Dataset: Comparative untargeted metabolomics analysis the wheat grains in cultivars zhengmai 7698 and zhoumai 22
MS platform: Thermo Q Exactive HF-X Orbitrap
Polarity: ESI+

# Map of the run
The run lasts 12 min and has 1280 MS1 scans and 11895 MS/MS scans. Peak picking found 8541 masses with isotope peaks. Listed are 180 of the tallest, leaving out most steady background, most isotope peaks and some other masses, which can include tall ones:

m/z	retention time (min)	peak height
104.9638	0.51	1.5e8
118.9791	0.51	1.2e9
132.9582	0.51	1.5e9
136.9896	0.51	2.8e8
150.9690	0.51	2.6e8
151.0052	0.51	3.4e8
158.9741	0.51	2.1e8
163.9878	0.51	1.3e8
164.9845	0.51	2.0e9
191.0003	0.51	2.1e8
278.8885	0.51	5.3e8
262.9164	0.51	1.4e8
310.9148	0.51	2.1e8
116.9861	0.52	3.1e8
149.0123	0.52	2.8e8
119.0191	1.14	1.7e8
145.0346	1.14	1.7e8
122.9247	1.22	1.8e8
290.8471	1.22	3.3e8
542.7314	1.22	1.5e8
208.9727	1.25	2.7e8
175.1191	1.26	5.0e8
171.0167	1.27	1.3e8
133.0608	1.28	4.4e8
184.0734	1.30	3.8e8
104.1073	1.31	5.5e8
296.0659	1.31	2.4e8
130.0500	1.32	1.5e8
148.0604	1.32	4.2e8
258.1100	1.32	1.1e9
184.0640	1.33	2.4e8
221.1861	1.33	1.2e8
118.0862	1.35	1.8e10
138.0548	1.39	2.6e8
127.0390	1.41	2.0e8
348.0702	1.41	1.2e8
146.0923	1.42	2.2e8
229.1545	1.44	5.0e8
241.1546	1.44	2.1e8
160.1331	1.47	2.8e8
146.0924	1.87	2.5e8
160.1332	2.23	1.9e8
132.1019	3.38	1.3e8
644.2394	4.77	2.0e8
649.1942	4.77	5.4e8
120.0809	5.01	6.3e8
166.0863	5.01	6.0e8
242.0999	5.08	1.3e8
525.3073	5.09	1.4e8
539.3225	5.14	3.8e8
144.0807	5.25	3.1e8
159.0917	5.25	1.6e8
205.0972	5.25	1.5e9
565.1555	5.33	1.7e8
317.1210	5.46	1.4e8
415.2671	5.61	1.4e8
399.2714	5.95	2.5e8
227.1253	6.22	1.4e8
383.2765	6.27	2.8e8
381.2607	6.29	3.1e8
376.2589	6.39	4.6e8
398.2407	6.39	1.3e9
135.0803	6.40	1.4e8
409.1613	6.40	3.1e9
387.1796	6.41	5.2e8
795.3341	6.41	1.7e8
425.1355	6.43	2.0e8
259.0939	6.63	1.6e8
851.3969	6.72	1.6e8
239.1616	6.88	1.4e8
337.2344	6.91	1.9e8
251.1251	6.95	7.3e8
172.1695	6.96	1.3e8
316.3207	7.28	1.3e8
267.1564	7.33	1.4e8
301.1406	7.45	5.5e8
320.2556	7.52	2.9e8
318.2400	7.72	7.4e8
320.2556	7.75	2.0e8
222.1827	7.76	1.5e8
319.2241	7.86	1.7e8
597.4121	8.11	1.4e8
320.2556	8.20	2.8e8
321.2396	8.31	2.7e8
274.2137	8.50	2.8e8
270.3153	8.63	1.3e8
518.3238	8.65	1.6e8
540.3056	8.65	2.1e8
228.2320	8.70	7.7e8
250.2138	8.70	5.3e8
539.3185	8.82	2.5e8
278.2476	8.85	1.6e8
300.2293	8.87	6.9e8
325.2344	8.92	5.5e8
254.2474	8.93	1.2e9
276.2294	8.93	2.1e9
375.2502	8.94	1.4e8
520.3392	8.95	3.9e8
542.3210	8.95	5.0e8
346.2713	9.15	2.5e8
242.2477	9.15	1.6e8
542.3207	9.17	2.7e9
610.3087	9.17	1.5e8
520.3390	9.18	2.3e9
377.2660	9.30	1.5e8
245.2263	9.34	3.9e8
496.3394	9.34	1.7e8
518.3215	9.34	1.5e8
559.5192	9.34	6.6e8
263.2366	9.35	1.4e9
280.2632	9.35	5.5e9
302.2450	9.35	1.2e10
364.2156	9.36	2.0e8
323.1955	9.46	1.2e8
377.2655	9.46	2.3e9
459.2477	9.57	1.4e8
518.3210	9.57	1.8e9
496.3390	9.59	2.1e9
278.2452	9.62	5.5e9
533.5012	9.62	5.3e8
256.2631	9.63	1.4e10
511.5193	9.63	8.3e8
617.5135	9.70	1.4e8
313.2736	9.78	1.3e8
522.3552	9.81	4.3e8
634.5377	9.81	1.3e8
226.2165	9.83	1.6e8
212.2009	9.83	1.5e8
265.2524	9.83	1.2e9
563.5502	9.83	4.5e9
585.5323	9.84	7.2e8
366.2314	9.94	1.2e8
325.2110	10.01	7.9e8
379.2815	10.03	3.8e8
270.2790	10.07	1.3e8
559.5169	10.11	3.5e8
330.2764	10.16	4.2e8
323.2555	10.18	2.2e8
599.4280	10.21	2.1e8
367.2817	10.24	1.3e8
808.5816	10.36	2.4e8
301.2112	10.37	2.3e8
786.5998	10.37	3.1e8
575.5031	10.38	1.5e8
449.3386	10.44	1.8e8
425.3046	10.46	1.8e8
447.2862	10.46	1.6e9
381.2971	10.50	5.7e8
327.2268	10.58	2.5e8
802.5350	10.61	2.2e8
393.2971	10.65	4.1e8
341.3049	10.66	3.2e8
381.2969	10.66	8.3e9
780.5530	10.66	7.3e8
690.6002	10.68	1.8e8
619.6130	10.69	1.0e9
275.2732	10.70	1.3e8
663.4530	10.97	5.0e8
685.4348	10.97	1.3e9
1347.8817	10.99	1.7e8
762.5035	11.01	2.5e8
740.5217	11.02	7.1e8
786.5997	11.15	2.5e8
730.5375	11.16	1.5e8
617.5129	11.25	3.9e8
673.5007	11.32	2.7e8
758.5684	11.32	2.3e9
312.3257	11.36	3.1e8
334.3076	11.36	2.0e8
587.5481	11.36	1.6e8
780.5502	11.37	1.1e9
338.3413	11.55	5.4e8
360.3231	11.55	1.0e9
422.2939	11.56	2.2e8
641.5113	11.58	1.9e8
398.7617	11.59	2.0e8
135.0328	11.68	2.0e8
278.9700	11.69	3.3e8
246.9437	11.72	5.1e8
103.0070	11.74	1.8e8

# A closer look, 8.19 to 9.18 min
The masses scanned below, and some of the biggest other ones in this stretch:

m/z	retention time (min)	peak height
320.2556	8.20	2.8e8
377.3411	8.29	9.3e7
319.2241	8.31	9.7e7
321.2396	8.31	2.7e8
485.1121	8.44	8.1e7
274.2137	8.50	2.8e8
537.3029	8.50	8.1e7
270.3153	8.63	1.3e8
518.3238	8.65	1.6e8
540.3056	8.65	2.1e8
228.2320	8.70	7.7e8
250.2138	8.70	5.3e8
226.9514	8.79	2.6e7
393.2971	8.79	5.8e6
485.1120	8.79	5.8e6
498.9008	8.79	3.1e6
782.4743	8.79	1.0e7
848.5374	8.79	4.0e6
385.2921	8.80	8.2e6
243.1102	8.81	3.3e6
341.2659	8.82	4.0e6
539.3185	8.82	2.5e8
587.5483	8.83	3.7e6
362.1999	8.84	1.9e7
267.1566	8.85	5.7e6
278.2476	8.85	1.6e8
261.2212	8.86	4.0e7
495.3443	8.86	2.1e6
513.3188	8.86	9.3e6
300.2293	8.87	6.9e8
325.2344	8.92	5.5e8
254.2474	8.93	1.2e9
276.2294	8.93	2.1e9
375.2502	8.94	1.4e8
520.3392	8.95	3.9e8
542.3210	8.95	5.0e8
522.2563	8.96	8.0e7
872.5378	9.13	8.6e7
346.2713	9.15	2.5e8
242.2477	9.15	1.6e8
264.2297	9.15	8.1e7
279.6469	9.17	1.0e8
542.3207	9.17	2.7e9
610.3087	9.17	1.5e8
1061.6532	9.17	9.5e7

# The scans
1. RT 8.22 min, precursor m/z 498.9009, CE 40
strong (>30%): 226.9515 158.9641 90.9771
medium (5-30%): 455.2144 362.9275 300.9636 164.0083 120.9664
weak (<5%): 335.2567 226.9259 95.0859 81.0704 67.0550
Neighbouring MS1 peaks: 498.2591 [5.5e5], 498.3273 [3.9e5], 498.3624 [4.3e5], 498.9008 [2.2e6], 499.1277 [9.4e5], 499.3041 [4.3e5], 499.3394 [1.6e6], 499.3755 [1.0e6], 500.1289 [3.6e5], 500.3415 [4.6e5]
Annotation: Likely salt cluster ion. (p = 0.96) The spectrum may be mixed.

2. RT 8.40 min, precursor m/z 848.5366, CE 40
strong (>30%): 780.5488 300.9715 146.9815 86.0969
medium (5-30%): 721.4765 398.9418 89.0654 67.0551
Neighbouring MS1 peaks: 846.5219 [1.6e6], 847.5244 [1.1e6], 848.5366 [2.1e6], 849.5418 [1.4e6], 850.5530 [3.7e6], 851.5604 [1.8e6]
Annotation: Low-mass fragments fit 86.0969 C5H12N+, 67.0551 C5H7+. Possible markers: 86.0969 (leucine or isoleucine immonium).

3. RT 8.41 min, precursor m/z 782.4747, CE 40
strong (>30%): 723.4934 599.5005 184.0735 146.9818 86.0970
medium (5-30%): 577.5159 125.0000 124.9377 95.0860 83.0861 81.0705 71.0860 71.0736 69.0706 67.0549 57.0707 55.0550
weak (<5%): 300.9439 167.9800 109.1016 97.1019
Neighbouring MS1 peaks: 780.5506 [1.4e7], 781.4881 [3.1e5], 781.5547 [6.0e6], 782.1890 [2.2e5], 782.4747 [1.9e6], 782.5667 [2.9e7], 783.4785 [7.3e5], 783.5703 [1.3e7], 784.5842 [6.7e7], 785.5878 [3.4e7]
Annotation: Low-mass fragments fit 95.0860 C7H11+, 86.0970 C5H12N+, 83.0861 C6H11+, 81.0705 C6H9+, 71.0860 C5H11+, 69.0706 C5H9+, 67.0549 C5H7+, 57.0707 C4H9+, 55.0550 C4H7+. The spectrum may be mixed.

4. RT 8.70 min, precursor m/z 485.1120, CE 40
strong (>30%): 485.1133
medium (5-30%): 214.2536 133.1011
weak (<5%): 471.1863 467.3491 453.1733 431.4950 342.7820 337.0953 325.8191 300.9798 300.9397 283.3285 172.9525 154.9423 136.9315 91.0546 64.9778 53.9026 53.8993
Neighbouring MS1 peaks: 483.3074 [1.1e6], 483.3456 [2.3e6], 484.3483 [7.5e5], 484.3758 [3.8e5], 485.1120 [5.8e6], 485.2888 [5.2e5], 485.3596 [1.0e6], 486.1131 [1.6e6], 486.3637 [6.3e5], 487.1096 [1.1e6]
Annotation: Low-mass fragments fit 133.1011 C10H13+, 91.0546 C7H7+. Possible markers: 91.0546 (benzyl or tropylium).

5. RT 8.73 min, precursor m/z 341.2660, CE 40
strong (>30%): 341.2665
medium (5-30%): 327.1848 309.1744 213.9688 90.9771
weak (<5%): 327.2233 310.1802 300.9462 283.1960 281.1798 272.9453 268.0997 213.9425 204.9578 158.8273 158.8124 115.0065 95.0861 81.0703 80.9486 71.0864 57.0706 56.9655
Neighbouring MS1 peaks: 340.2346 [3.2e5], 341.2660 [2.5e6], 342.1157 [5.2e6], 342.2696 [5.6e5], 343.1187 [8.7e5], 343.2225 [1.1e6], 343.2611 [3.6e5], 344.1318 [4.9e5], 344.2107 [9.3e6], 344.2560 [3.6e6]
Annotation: Best ion formula, uncertain: C18H38NaO4+. May be an in-source fragment.

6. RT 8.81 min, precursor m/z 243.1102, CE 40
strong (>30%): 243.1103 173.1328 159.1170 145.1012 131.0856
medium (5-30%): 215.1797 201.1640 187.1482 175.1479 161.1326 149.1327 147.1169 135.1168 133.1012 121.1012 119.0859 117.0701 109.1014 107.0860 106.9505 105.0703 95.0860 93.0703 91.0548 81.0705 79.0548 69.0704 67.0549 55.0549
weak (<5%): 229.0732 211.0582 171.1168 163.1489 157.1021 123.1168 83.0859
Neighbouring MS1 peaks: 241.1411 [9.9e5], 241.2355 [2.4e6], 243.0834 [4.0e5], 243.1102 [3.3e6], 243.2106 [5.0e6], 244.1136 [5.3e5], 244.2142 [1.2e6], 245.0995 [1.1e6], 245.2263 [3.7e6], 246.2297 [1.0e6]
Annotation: Low-mass fragments fit 147.1169 C11H15+, 145.1012 C11H13+, 135.1168 C10H15+, 133.1012 C10H13+, 131.0856 C10H11+, 123.1168 C9H15+, 121.1012 C9H13+, 119.0859 C9H11+, 117.0701 C9H9+, 109.1014 C8H13+, 107.0860 C8H11+, 105.0703 C8H9+, 95.0860 C7H11+, 93.0703 C7H9+, 91.0548 C7H7+, 83.0859 C6H11+, 81.0705 C6H9+, 79.0548 C6H7+, 69.0704 C5H9+, 67.0549 C5H7+, 55.0549 C4H7+. Possible markers: 91.0548 (benzyl or tropylium). The spectrum may be mixed.

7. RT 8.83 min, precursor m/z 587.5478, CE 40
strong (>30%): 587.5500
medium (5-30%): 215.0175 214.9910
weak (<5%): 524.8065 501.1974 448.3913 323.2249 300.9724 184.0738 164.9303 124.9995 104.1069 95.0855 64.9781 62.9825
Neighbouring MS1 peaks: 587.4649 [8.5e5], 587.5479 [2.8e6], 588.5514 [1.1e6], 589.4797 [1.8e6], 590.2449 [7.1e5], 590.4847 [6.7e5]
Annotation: Low-mass fragments fit 104.1069 C5H14NO+, 95.0855 C7H11+. Possible markers: 104.1069 (choline).

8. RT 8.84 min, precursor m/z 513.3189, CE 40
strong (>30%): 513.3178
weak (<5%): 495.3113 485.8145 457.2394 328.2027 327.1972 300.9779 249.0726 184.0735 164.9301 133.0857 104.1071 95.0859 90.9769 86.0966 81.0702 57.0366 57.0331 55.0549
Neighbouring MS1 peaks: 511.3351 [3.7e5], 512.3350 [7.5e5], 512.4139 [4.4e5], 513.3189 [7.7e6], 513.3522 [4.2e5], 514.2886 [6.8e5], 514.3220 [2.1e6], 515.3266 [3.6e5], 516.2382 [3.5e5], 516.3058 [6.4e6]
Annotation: Losses from the precursor: H2O to 495.3113. Low-mass fragments fit 104.1071 C5H14NO+, 95.0859 C7H11+, 86.0966 C5H12N+, 81.0702 C6H9+, 57.0331 C3H5O+, 55.0549 C4H7+. Possible markers: 104.1071 (choline).

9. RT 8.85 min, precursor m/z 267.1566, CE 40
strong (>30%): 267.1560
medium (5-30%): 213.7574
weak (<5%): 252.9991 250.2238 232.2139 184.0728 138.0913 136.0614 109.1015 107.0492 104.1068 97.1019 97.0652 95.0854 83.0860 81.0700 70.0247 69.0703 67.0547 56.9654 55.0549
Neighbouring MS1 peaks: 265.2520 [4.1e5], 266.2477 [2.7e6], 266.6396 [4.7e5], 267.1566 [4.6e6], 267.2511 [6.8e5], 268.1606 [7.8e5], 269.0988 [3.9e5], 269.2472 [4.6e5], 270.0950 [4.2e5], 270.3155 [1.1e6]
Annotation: Low-mass fragments fit 109.1015 C8H13+, 104.1068 C5H14NO+, 97.1019 C7H13+, 97.0652 C6H9O+, 95.0854 C7H11+, 83.0860 C6H11+, 81.0700 C6H9+, 69.0703 C5H9+, 67.0547 C5H7+, 55.0549 C4H7+.

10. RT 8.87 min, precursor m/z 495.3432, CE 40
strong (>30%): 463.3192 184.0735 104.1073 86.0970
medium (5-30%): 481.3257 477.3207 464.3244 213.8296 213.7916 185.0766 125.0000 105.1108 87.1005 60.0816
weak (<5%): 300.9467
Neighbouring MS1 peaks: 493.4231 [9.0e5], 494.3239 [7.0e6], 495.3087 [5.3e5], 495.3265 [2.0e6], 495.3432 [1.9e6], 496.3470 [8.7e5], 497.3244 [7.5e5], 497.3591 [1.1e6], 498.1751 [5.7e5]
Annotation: Losses from the precursor: CH4O to 463.3192. Low-mass fragments fit 104.1073 C5H14NO+, 86.0970 C5H12N+, 60.0816 C3H10N+. Possible markers: 104.1073 (choline). The spectrum may be mixed.

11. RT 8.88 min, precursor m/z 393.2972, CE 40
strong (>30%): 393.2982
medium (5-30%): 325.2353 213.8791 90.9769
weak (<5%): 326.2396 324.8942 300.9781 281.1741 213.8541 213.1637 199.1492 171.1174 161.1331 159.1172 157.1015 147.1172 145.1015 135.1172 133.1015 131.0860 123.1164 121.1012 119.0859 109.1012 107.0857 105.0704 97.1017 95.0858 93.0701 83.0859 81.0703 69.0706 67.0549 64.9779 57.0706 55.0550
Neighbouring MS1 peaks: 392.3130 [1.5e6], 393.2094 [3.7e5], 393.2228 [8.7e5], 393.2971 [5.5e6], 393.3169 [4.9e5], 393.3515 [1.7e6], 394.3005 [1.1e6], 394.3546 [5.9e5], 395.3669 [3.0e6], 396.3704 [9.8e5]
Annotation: Best ion formula, uncertain: C22H42NaO4+. This spectrum alone may not be enough to confirm it. (p = 0.66).
Ranked candidates for C22H42O4 [M+Na]+:
  Dioctyl adipate, CCCCCCCCOC(=O)CCCCC(=O)OCCCCCCCC: 14%
  Di(2-ethylhexyl) adipate, CCCCC(CC)COC(=O)CCCCC(=O)OCC(CC)CCCC: 4%
  not listed: 82%
Annotated peaks:
  55.0550 = C4H7+
  57.0706 = C4H9+
  67.0549 = C5H7+
  69.0706 = C5H9+
  81.0703 = C6H9+
  83.0859 = C6H11+
  93.0701 = C7H9+
  95.0858 = C7H11+
  97.1017 = C7H13+
  105.0704 = C8H9+
  107.0857 = C8H11+
  109.1012 = C8H13+
  119.0859 = C9H11+
  121.1012 = C9H13+
  123.1164 = C9H15+
  131.0860 = C10H11+
  133.1015 = C10H13+
  135.1172 = C10H15+
  145.1015 = C11H13+
  147.1172 = C11H15+
  157.1015 = C12H13+
  159.1172 = C12H15+
  161.1331 = C12H17+
  171.1174 = C13H15+
  199.1492 = C15H19+
  213.1637 = C16H21+
  281.1741 = C14H26NaO4+
  325.2353 = C17H34NaO4+
  393.2982 = C22H42NaO4+ precursor

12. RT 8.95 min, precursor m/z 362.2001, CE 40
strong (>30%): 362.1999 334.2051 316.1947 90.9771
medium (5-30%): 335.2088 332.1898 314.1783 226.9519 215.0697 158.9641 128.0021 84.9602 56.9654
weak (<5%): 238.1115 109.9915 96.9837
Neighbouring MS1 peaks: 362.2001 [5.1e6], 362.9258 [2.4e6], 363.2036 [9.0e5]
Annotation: Likely calcium adduct ion: CaC16H35N2O2Cl+. (p = 0.57)

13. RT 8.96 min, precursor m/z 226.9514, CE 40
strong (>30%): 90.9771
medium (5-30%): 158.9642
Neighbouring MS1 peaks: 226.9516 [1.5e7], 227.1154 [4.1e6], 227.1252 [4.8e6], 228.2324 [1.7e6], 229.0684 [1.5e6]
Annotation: Likely salt cluster ion. (p = 0.97)

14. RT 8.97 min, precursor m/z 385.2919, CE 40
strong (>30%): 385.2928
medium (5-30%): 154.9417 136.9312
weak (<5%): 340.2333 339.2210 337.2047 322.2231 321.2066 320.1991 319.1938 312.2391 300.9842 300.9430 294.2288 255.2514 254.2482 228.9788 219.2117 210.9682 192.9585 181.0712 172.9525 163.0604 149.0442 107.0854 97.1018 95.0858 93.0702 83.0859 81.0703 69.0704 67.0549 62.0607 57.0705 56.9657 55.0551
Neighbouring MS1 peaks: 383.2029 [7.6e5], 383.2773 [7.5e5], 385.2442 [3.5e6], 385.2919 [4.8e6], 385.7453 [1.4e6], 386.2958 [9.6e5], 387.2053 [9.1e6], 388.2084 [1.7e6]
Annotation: Low-mass fragments fit 107.0854 C8H11+, 97.1018 C7H13+, 95.0858 C7H11+, 93.0702 C7H9+, 83.0859 C6H11+, 81.0703 C6H9+, 69.0704 C5H9+, 67.0549 C5H7+, 62.0607 C2H8NO+, 57.0705 C4H9+, 55.0551 C4H7+. The spectrum may be mixed.

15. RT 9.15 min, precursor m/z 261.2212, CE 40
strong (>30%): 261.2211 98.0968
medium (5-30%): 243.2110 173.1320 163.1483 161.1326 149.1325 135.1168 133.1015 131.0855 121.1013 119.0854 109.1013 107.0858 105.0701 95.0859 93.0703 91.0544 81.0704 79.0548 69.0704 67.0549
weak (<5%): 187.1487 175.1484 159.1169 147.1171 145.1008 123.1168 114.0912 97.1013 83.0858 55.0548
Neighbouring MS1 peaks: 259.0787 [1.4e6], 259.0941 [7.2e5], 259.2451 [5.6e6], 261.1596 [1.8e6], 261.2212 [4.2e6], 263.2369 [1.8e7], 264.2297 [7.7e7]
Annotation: Ion formula C18H29O+; adduct and structure open. (p = 1.00). Class: Fatty Acyls.
Annotated peaks:
  55.0548 = C4H7+
  67.0549 = C5H7+
  69.0704 = C5H9+
  79.0548 = C6H7+
  81.0704 = C6H9+
  83.0858 = C6H11+
  91.0544 = C7H7+
  93.0703 = C7H9+
  95.0859 = C7H11+
  97.1013 = C7H13+
  105.0701 = C8H9+
  107.0858 = C8H11+
  109.1013 = C8H13+
  119.0854 = C9H11+
  121.1013 = C9H13+
  123.1168 = C9H15+
  131.0855 = C10H11+
  133.1015 = C10H13+
  135.1168 = C10H15+
  145.1008 = C11H13+
  147.1171 = C11H15+
  149.1325 = C11H17+
  159.1169 = C12H15+
  161.1326 = C12H17+
  163.1483 = C12H19+
  173.1320 = C13H17+
  175.1484 = C13H19+
  187.1487 = C14H19+
  243.2110 = C18H27+
  261.2211 = C18H29O+ precursor

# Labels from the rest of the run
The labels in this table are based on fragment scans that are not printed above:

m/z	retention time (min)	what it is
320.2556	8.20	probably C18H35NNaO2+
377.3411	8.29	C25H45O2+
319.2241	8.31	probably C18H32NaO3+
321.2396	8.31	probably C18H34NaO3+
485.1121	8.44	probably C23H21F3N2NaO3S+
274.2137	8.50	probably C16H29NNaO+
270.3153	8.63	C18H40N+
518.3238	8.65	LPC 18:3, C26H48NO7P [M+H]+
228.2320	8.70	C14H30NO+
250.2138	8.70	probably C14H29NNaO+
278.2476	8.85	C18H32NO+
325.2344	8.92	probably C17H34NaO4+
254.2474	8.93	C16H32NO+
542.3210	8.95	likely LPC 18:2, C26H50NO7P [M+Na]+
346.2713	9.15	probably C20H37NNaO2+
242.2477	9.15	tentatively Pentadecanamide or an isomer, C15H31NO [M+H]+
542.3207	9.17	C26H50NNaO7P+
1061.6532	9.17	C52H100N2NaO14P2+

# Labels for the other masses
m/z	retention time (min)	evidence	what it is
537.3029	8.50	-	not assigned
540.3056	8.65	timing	probably [M+Na]+ of the molecule that gives 518.3238 (LPC 18:3)
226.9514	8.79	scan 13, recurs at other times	probably a salt cluster ion (perhaps background, or a peak's tail)
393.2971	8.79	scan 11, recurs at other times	tentatively C22H42NaO4+ (perhaps background, or a peak's tail)
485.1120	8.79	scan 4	not assigned
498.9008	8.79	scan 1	probably a salt cluster ion
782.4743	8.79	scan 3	not assigned
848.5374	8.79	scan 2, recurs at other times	not assigned (perhaps background, or a peak's tail)
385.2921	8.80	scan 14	not assigned
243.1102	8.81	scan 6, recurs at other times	not assigned (perhaps background, or a peak's tail)
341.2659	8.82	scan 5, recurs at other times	tentatively C18H38NaO4+ (perhaps background, or a peak's tail)
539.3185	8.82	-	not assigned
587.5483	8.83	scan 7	not assigned
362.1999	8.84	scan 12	probably a calcium adduct ion
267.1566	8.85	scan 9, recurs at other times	not assigned (perhaps background, or a peak's tail)
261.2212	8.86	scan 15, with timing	probably [M+H-NH3]+ of the molecule that gives 278.2476 (C18H31NO)
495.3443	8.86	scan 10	not assigned
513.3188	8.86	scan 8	not assigned
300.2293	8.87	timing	probably [M+Na]+ of the molecule that gives 278.2476 (C18H31NO)
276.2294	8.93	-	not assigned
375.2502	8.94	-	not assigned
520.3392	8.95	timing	probably [M+H]+ of the molecule that gives 542.3210 (likely LPC 18:2)
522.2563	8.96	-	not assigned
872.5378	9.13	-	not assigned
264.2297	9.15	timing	probably [M+Na]+ of the molecule that gives 242.2477 (tentatively Pentadecanamide or an isomer)
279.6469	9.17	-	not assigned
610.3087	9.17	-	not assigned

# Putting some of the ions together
- At 8.65 min, 2 masses probably come from one molecule, LPC 18:3 (C26H48NO7P): 518.3238 [M+H]+ and 540.3056 [M+Na]+.
- At 8.85 min, 3 masses probably come from one molecule, C18H31NO: 278.2476 [M+H]+, 300.2293 [M+Na]+ and 261.2212 [M+H-NH3]+.
- At 8.95 min, 2 masses probably come from one molecule, likely LPC 18:2 (C26H50NO7P): 542.3210 [M+Na]+ and 520.3392 [M+H]+.
- At 9.15 min, 2 masses probably come from one molecule, tentatively Pentadecanamide or an isomer (C15H31NO): 242.2477 [M+H]+ and 264.2297 [M+Na]+.